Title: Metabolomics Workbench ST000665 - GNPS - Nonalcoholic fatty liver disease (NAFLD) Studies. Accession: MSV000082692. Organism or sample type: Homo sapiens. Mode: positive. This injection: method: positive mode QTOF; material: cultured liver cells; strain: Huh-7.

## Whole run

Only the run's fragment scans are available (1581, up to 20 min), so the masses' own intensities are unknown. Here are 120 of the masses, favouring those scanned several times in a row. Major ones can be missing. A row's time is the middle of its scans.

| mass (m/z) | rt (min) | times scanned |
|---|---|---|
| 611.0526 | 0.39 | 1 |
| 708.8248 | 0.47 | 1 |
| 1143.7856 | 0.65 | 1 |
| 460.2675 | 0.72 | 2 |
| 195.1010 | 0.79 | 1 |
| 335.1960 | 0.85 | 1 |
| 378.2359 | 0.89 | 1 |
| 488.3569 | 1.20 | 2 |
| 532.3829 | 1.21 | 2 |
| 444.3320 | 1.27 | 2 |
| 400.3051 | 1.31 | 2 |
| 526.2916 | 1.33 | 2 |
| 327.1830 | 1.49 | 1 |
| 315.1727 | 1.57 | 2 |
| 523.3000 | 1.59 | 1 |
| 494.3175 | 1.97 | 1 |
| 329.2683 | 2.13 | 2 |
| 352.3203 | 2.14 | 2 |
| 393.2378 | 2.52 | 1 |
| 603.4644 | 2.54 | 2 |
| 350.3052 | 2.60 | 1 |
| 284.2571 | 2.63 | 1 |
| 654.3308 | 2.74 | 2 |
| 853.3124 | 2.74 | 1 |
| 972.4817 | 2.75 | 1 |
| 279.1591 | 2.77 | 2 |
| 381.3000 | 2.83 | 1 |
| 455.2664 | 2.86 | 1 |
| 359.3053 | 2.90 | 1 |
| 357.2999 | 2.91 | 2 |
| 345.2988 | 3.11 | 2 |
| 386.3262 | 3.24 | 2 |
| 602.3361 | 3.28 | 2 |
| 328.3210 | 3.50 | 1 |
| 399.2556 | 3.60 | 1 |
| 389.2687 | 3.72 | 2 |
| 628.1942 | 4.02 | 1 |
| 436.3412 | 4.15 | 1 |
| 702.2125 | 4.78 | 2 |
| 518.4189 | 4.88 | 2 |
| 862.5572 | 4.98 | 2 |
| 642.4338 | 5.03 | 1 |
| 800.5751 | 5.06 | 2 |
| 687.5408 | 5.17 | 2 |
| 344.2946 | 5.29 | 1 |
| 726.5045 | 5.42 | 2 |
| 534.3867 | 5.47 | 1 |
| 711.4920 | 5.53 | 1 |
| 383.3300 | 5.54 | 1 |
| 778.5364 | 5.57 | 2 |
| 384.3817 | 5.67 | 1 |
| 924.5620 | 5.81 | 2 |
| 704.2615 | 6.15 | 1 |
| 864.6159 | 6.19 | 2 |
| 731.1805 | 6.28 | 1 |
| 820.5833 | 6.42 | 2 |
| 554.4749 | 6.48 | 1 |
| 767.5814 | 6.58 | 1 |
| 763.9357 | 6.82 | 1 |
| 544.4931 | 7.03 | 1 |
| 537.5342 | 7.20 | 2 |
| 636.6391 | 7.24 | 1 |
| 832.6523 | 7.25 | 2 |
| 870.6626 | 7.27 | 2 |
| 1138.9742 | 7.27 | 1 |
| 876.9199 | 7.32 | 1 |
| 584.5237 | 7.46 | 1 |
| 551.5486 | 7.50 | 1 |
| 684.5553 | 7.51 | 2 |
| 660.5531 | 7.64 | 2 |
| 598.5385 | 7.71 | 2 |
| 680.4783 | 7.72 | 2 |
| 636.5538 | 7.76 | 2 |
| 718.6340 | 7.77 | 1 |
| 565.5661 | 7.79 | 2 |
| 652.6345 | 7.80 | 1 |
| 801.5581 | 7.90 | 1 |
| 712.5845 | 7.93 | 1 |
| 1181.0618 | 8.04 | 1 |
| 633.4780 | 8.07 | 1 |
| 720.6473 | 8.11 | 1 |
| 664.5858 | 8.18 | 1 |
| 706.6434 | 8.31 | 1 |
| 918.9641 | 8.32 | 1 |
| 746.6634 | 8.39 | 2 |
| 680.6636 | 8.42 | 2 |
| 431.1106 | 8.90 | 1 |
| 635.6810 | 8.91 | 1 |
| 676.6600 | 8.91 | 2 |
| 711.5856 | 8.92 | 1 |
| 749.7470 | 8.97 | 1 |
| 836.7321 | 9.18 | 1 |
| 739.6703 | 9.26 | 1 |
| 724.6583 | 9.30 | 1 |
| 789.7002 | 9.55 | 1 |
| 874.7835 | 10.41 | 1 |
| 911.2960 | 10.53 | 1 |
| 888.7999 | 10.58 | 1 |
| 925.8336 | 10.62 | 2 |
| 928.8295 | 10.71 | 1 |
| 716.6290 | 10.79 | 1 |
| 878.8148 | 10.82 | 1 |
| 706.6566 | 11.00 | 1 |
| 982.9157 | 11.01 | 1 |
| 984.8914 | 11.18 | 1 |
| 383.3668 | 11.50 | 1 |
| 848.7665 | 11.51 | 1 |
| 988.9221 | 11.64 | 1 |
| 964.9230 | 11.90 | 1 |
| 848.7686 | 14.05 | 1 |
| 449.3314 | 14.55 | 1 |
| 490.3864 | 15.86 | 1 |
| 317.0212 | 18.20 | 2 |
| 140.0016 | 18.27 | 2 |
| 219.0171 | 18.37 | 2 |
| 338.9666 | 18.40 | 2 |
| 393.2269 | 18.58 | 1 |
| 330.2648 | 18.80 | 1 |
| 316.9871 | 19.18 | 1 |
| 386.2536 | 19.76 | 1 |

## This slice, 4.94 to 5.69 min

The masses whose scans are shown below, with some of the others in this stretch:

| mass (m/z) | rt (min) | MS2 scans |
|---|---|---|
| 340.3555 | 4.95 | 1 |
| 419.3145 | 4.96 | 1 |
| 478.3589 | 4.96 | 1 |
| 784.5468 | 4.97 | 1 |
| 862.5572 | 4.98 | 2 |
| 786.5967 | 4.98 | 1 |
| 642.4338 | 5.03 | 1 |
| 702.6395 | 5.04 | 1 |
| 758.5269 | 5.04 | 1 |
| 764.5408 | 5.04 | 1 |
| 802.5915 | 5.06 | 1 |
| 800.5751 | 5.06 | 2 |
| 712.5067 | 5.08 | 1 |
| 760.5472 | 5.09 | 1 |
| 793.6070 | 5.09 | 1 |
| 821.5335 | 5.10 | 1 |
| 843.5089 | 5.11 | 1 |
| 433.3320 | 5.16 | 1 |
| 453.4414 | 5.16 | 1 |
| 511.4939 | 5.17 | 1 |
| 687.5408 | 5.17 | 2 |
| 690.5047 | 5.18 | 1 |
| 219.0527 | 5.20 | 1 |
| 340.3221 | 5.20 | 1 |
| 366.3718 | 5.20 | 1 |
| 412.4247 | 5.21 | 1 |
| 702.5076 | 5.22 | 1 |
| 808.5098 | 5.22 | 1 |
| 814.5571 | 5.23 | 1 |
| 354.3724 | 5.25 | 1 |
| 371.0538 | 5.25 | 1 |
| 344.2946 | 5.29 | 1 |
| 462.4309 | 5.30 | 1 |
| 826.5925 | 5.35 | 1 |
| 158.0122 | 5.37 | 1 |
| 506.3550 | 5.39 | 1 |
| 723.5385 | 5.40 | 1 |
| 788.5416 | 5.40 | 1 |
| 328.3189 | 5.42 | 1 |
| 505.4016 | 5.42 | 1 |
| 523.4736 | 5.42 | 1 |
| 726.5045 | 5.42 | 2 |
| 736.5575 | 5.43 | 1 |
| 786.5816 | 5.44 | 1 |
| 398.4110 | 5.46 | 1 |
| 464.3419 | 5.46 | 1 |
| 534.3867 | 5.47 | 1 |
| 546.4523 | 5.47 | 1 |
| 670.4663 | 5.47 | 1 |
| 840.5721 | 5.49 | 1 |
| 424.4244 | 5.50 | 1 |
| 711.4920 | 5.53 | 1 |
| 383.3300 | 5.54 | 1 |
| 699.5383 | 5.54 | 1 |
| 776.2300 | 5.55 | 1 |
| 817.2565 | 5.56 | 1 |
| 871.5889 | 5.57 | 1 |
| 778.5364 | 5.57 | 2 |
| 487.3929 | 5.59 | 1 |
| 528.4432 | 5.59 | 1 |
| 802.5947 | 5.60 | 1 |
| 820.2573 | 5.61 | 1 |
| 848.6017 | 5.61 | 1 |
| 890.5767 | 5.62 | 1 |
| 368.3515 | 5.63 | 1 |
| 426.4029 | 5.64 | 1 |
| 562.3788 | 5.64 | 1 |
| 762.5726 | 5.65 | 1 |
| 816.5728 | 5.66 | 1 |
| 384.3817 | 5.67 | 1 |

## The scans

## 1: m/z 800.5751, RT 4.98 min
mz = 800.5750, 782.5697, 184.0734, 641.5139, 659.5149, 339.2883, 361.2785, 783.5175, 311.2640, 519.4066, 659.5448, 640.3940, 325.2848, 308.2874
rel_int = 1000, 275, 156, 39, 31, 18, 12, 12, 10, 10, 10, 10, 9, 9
Tentatively the lipid PC 36:3;O (C44H82NO9P, [M+H]+).
Peak assignments:
800.5750: C44H83NO9P+ (precursor)
782.5697: C44H81NO8P+ loss of H2O
659.5149: C41H72O4P+
339.2883: C21H39O3+
184.0734: C5H15NO4P+

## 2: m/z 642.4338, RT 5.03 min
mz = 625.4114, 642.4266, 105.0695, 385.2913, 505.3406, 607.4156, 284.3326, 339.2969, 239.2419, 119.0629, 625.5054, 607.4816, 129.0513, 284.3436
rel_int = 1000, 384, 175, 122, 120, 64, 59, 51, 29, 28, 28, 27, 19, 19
Neutral losses: NH3 to 625.4114. Fragments with one fitting formula: 105.0695 C8H9+.

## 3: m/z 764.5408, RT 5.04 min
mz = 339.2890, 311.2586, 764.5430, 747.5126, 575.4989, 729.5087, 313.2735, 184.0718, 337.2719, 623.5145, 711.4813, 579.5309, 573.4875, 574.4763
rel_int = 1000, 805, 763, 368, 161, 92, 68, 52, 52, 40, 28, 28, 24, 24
Best ion formula, uncertain: C40H79NO10P+.
Peak assignments:
764.5430: C40H79NO10P+ (precursor)
729.5087: C40H74O9P+ loss of H2O + NH3
623.5145: C38H72O4P+
339.2890: C21H39O3+
337.2719: C21H37O3+
313.2735: C19H37O3+
311.2586: C19H35O3+

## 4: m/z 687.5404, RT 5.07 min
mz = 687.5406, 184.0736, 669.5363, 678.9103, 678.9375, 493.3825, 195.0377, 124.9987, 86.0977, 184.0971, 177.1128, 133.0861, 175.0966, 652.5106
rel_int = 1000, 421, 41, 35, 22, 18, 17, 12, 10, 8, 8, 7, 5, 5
Level 3: SM 33:2;O2 | C38H75N2O6P | [M+H]+.
Peak assignments:
687.5406: C38H76N2O6P+ (precursor)
669.5363: C38H74N2O5P+ loss of H2O
184.0736: C5H15NO4P+

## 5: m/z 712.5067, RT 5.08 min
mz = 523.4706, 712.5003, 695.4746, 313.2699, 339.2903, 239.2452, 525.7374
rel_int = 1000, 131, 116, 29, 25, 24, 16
Lipid: PG 30:0 (C36H71O10P, [M+NH4]+). Sum composition; the individual chains are not resolved.
Peak assignments:
523.4706: C33H63O4+

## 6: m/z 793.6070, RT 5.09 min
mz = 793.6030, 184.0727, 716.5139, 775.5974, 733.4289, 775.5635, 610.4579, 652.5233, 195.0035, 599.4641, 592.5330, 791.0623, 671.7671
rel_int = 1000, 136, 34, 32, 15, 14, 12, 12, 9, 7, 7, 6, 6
Best ion formula, uncertain: C42H86N2O9P+.
Peak assignments:
793.6030: C42H86N2O9P+ (precursor)
775.5974: C42H84N2O8P+ loss of H2O
184.0727: C5H15NO4P+

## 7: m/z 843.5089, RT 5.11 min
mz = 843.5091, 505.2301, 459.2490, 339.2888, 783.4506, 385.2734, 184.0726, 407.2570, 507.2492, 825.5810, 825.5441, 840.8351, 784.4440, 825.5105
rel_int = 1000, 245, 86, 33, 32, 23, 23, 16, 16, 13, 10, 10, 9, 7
Ion C46H77NaO10P+, likely [M+Na]+ of C46H77O10P; structure open. Likely class: Glycerophospholipids.
Peak assignments:
843.5091: C46H77NaO10P+ (precursor)
505.2301: C25H39NaO7P+

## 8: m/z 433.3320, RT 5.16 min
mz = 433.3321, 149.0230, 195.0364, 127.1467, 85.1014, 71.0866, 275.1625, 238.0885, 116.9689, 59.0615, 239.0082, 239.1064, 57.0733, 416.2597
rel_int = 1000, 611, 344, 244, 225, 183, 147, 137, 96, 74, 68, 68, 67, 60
Best ion formula, uncertain: C27H45O4+. This spectrum alone may not be enough to confirm it.

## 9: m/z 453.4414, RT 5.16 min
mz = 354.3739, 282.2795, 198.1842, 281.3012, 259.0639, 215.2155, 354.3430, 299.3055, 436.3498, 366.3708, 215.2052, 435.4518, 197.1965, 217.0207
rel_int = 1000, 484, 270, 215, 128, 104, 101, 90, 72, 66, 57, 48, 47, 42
Ion C28H57N2O2+, likely [M+H]+ of C28H56N2O2; structure open. A better scan would help confirm this.
Candidates for C28H56N2O2 [M+H]+, with the chance of each:
N-[2-(octanoylamino)ethyl]octadecanamide, CCCCCCCCCCCCCCCCCC(=O)NCCNC(=O)CCCCCCC, p=0.34
something else, p=0.66
Peak assignments:
354.3739: C23H48NO+ loss of C5H9NO
299.3055: C18H39N2O+
282.2795: C18H36NO+
198.1842: C12H24NO+

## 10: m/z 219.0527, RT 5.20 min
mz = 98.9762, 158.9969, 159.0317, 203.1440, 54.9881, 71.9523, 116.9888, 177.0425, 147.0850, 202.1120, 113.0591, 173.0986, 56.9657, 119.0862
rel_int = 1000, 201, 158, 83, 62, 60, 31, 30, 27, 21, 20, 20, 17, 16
Likely metal adduct ion.

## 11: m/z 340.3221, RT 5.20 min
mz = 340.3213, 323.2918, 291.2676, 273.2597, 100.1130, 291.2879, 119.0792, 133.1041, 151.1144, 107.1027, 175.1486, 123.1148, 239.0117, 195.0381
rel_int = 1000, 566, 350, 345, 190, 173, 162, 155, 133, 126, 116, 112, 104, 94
Best ion formula, uncertain: C21H42NO2+. A better scan would help confirm this.

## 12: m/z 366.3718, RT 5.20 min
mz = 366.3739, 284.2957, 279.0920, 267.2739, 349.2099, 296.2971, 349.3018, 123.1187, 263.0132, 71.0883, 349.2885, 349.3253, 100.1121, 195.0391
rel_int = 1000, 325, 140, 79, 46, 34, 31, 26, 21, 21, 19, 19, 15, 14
Ion C24H48NO+, likely [M+H]+ of C24H47NO; structure open.
Peak assignments:
366.3739: C24H48NO+ (precursor)
284.2957: C18H38NO+ loss of C6H10
100.1121: C6H14N+

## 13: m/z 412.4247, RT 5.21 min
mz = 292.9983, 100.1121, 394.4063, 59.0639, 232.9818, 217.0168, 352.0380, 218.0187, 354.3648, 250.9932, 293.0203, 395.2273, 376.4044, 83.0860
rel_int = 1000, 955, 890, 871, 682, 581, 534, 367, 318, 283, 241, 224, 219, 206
Neutral losses: 2 H2O to 376.4044. Fragments with one fitting formula: 100.1121 C6H14N+, 83.0860 C6H11+.

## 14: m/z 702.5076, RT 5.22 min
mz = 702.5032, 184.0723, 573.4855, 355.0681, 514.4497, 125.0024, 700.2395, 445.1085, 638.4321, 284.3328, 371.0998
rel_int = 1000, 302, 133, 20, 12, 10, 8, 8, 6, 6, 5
[M+H]+ of PC 30:2, C38H72NO8P (rule-based lipid annotation).
Peak assignments:
702.5032: C38H73NO8P+ (precursor)
573.4855: C37H65O4+

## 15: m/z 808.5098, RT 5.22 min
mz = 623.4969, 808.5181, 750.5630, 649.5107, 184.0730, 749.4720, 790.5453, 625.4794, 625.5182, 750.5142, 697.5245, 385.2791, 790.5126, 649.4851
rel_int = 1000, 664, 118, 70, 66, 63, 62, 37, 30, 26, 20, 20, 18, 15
The ion is C44H75NO10P+. Likely class: Glycerophospholipids.
Peak assignments:
808.5181: C44H75NO10P+ (precursor)
749.4720: C42H70O9P+ loss of C2H5NO
184.0730: C5H15NO4P+

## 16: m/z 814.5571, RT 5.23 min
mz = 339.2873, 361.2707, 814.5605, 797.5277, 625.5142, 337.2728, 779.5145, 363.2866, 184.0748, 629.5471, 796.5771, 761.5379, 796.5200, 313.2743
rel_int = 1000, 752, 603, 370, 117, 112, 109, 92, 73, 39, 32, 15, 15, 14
Best ion formula, uncertain: C44H81NO10P+. A better scan would help confirm this.

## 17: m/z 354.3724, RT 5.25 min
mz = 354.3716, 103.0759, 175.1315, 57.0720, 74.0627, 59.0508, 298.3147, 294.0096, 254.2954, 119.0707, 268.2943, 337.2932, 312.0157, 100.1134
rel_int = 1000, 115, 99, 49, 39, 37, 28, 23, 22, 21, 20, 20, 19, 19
Best ion formula, uncertain: C23H48NO+. A better scan would help confirm this.

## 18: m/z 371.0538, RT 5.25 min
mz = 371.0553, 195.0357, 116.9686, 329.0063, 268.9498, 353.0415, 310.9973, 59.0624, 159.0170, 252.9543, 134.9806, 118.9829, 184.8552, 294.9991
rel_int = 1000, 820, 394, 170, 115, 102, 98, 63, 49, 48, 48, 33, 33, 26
Likely metal adduct ion.

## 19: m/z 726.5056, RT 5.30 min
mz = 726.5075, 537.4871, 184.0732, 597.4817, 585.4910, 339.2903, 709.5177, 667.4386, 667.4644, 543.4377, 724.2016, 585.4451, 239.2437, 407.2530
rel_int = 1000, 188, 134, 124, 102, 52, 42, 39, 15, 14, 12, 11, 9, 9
Best ion formula, uncertain: C40H73NO8P+. A better scan would help confirm this.
Peak assignments:
726.5075: C40H73NO8P+ (precursor)
585.4910: C38H65O4+
585.4451: C37H62O3P+
543.4377: C35H59O4+
537.4871: C34H65O4+
339.2903: C21H39O3+
184.0732: C5H15NO4P+

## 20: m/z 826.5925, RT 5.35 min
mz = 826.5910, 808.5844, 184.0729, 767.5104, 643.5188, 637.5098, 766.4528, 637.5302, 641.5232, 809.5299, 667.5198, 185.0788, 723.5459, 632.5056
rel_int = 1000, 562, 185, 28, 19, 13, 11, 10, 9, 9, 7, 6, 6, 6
Ion C46H85NO9P+, likely [M+H]+ of C46H84NO9P; structure open.
Peak assignments:
826.5910: C46H85NO9P+ (precursor)
808.5844: C46H83NO8P+ loss of H2O
184.0729: C5H15NO4P+

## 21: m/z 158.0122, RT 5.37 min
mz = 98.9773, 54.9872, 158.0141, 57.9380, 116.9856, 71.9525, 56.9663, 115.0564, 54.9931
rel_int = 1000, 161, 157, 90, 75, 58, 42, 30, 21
Likely inorganic or metal-containing ion.

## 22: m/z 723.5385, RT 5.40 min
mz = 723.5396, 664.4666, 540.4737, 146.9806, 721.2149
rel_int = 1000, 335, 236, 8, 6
Tentatively the lipid SM 34:2;O2 (C39H77N2O6P, [M+Na]+).
Peak assignments:
723.5396: C39H77N2NaO6P+ (precursor)
664.4666: C36H68NNaO6P+ loss of C3H9N
540.4737: C34H63NNaO2+

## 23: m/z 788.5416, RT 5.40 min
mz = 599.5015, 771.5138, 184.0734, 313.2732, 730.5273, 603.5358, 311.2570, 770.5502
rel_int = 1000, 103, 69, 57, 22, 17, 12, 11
Lipid: PG 36:4 (C42H75O10P, [M+NH4]+). Only the total of carbons and double bonds is known.
Peak assignments:
771.5138: C42H76O10P+ loss of NH3
599.5015: C39H67O4+
313.2732: C19H37O3+

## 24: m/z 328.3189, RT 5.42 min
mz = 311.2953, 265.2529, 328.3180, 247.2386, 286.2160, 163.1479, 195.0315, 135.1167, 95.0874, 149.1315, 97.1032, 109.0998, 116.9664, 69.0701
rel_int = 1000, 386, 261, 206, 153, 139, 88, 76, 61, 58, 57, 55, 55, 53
Ranked ion formulas (unconfirmed): C20H42NO2+ 0.72. If right, neutral C20H41NO2, [M+H]+. If C20H42NO2+: fragments: 311.2953 C20H39O2+, 265.2529 C18H33O+, 163.1479 C12H19+, 135.1167 C10H15+, 69.0701 C5H9+.

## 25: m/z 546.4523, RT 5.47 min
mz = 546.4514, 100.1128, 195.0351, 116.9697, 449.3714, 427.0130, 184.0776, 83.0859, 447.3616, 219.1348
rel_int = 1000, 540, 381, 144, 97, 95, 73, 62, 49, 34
Fragments with one fitting formula: 100.1128 C6H14N+, 83.0859 C6H11+.

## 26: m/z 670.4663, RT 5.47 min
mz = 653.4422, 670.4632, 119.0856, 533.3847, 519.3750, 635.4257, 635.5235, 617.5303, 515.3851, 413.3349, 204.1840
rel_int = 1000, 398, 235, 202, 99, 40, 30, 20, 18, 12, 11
Ion C40H64NO7+, likely [M+NH4]+ of C40H60O7; structure open.
Peak assignments:
670.4632: C40H64NO7+ (precursor)
653.4422: C40H61O7+ loss of NH3
533.3847: C32H53O6+
119.0856: C9H11+

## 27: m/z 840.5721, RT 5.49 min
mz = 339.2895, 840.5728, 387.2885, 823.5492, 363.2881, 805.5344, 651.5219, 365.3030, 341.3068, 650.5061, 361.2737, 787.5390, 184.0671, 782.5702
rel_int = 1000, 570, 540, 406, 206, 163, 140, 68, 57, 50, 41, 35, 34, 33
Ion C46H83NO10P+, likely [M+NH4]+ of C46H79O10P; structure open. Likely class: Glycerophospholipids.
Peak assignments:
840.5728: C46H83NO10P+ (precursor)
823.5492: C46H80O10P+ loss of NH3
805.5344: C46H78O9P+ loss of H2O + NH3
651.5219: C39H71O7+
387.2885: C25H39O3+
365.3030: C23H41O3+
363.2881: C23H39O3+
361.2737: C23H37O3+
341.3068: C21H41O3+
339.2895: C21H39O3+

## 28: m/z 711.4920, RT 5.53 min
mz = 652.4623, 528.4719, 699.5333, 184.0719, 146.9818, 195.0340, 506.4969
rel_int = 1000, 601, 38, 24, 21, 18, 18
Best ion formula, uncertain: C42H67N2O7+. This ion alone may not settle the call.

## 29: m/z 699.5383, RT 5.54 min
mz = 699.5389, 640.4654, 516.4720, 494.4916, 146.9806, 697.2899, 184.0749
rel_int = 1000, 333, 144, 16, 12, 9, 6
Ion C37H77N2NaO6P+, likely [M+Na]+ of C37H77N2O6P; structure open.
Peak assignments:
699.5389: C37H77N2NaO6P+ (precursor)
640.4654: C34H68NNaO6P+ loss of C3H9N
494.4916: C32H64NO2+

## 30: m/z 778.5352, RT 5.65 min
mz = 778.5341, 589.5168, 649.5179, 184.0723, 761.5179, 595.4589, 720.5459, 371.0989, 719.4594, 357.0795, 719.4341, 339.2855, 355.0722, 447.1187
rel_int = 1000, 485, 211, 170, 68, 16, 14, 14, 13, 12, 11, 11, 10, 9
The ion is C44H77NO8P+. Likely class: Glycerophospholipids.
Peak assignments:
778.5341: C44H77NO8P+ (precursor)
589.5168: C38H69O4+

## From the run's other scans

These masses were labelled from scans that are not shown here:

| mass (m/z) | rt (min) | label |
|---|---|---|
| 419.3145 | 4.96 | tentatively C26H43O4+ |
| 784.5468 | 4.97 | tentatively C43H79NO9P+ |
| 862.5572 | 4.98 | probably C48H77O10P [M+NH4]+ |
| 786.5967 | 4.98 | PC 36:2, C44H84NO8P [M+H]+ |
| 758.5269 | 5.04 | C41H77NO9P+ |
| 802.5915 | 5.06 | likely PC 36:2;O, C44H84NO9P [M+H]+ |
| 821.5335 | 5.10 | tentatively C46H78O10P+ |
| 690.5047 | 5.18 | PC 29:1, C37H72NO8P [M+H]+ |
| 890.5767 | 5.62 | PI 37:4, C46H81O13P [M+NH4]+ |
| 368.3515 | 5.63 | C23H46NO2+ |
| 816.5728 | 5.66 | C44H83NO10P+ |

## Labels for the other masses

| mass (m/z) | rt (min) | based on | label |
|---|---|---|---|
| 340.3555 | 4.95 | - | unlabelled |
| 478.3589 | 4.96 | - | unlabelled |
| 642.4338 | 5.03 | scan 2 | unlabelled |
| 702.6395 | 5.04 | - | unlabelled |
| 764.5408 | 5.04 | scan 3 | tentatively C40H79NO10P+ |
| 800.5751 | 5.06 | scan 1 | tentatively PC 36:3;O, C44H82NO9P [M+H]+ |
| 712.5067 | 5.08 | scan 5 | PG 30:0 or its isomer BMP, C36H71O10P [M+NH4]+ |
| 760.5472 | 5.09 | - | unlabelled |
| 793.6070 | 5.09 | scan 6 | tentatively C42H86N2O9P+ |
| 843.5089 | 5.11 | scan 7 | probably C46H77O10P [M+Na]+ |
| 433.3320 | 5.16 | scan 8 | tentatively C27H45O4+ |
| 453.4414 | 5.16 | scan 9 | probably C28H56N2O2 [M+H]+ |
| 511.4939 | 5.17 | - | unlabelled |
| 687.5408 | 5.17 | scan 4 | SM 33:2;O2, C38H75N2O6P [M+H]+ |
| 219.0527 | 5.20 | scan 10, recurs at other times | probably a metal adduct ion (perhaps background, or a peak's tail) |
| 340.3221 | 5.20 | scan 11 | tentatively C21H42NO2+ |
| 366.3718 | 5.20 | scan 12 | probably C24H47NO [M+H]+ |
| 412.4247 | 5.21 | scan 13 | unlabelled |
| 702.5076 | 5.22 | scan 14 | PC 30:2, C38H72NO8P [M+H]+ |
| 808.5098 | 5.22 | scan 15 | C44H75NO10P+ |
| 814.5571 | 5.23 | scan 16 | tentatively C44H81NO10P+ |
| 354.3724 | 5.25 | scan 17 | tentatively C23H48NO+ |
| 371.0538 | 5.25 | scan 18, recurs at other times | probably a metal adduct ion (perhaps background, or a peak's tail) |
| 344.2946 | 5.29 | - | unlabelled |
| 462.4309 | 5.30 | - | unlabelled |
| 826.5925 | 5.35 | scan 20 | probably C46H84NO9P [M+H]+ |
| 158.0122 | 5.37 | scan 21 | probably an inorganic or metal-containing ion |
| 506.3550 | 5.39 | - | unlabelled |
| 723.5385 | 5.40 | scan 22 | tentatively SM 34:2;O2, C39H77N2O6P [M+Na]+ |
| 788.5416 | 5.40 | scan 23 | PG 36:4 or its isomer BMP, C42H75O10P [M+NH4]+ |
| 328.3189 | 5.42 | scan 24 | unlabelled |
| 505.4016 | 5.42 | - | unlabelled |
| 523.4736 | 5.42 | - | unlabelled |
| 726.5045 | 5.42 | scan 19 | tentatively C40H73NO8P+ |
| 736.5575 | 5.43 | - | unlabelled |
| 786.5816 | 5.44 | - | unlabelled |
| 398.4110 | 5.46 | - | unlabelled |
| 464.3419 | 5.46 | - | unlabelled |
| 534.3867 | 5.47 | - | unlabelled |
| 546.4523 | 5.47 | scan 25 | unlabelled |
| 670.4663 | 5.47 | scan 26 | probably C40H60O7 [M+NH4]+ |
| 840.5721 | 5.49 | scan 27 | probably C46H79O10P [M+NH4]+ |
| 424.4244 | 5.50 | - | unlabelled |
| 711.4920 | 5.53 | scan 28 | tentatively C42H67N2O7+ |
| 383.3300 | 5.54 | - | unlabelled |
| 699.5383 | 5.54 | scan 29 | probably C37H77N2O6P [M+Na]+ |
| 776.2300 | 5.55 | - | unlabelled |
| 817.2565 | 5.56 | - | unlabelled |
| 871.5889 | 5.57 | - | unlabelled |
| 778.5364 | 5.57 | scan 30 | C44H77NO8P+ |
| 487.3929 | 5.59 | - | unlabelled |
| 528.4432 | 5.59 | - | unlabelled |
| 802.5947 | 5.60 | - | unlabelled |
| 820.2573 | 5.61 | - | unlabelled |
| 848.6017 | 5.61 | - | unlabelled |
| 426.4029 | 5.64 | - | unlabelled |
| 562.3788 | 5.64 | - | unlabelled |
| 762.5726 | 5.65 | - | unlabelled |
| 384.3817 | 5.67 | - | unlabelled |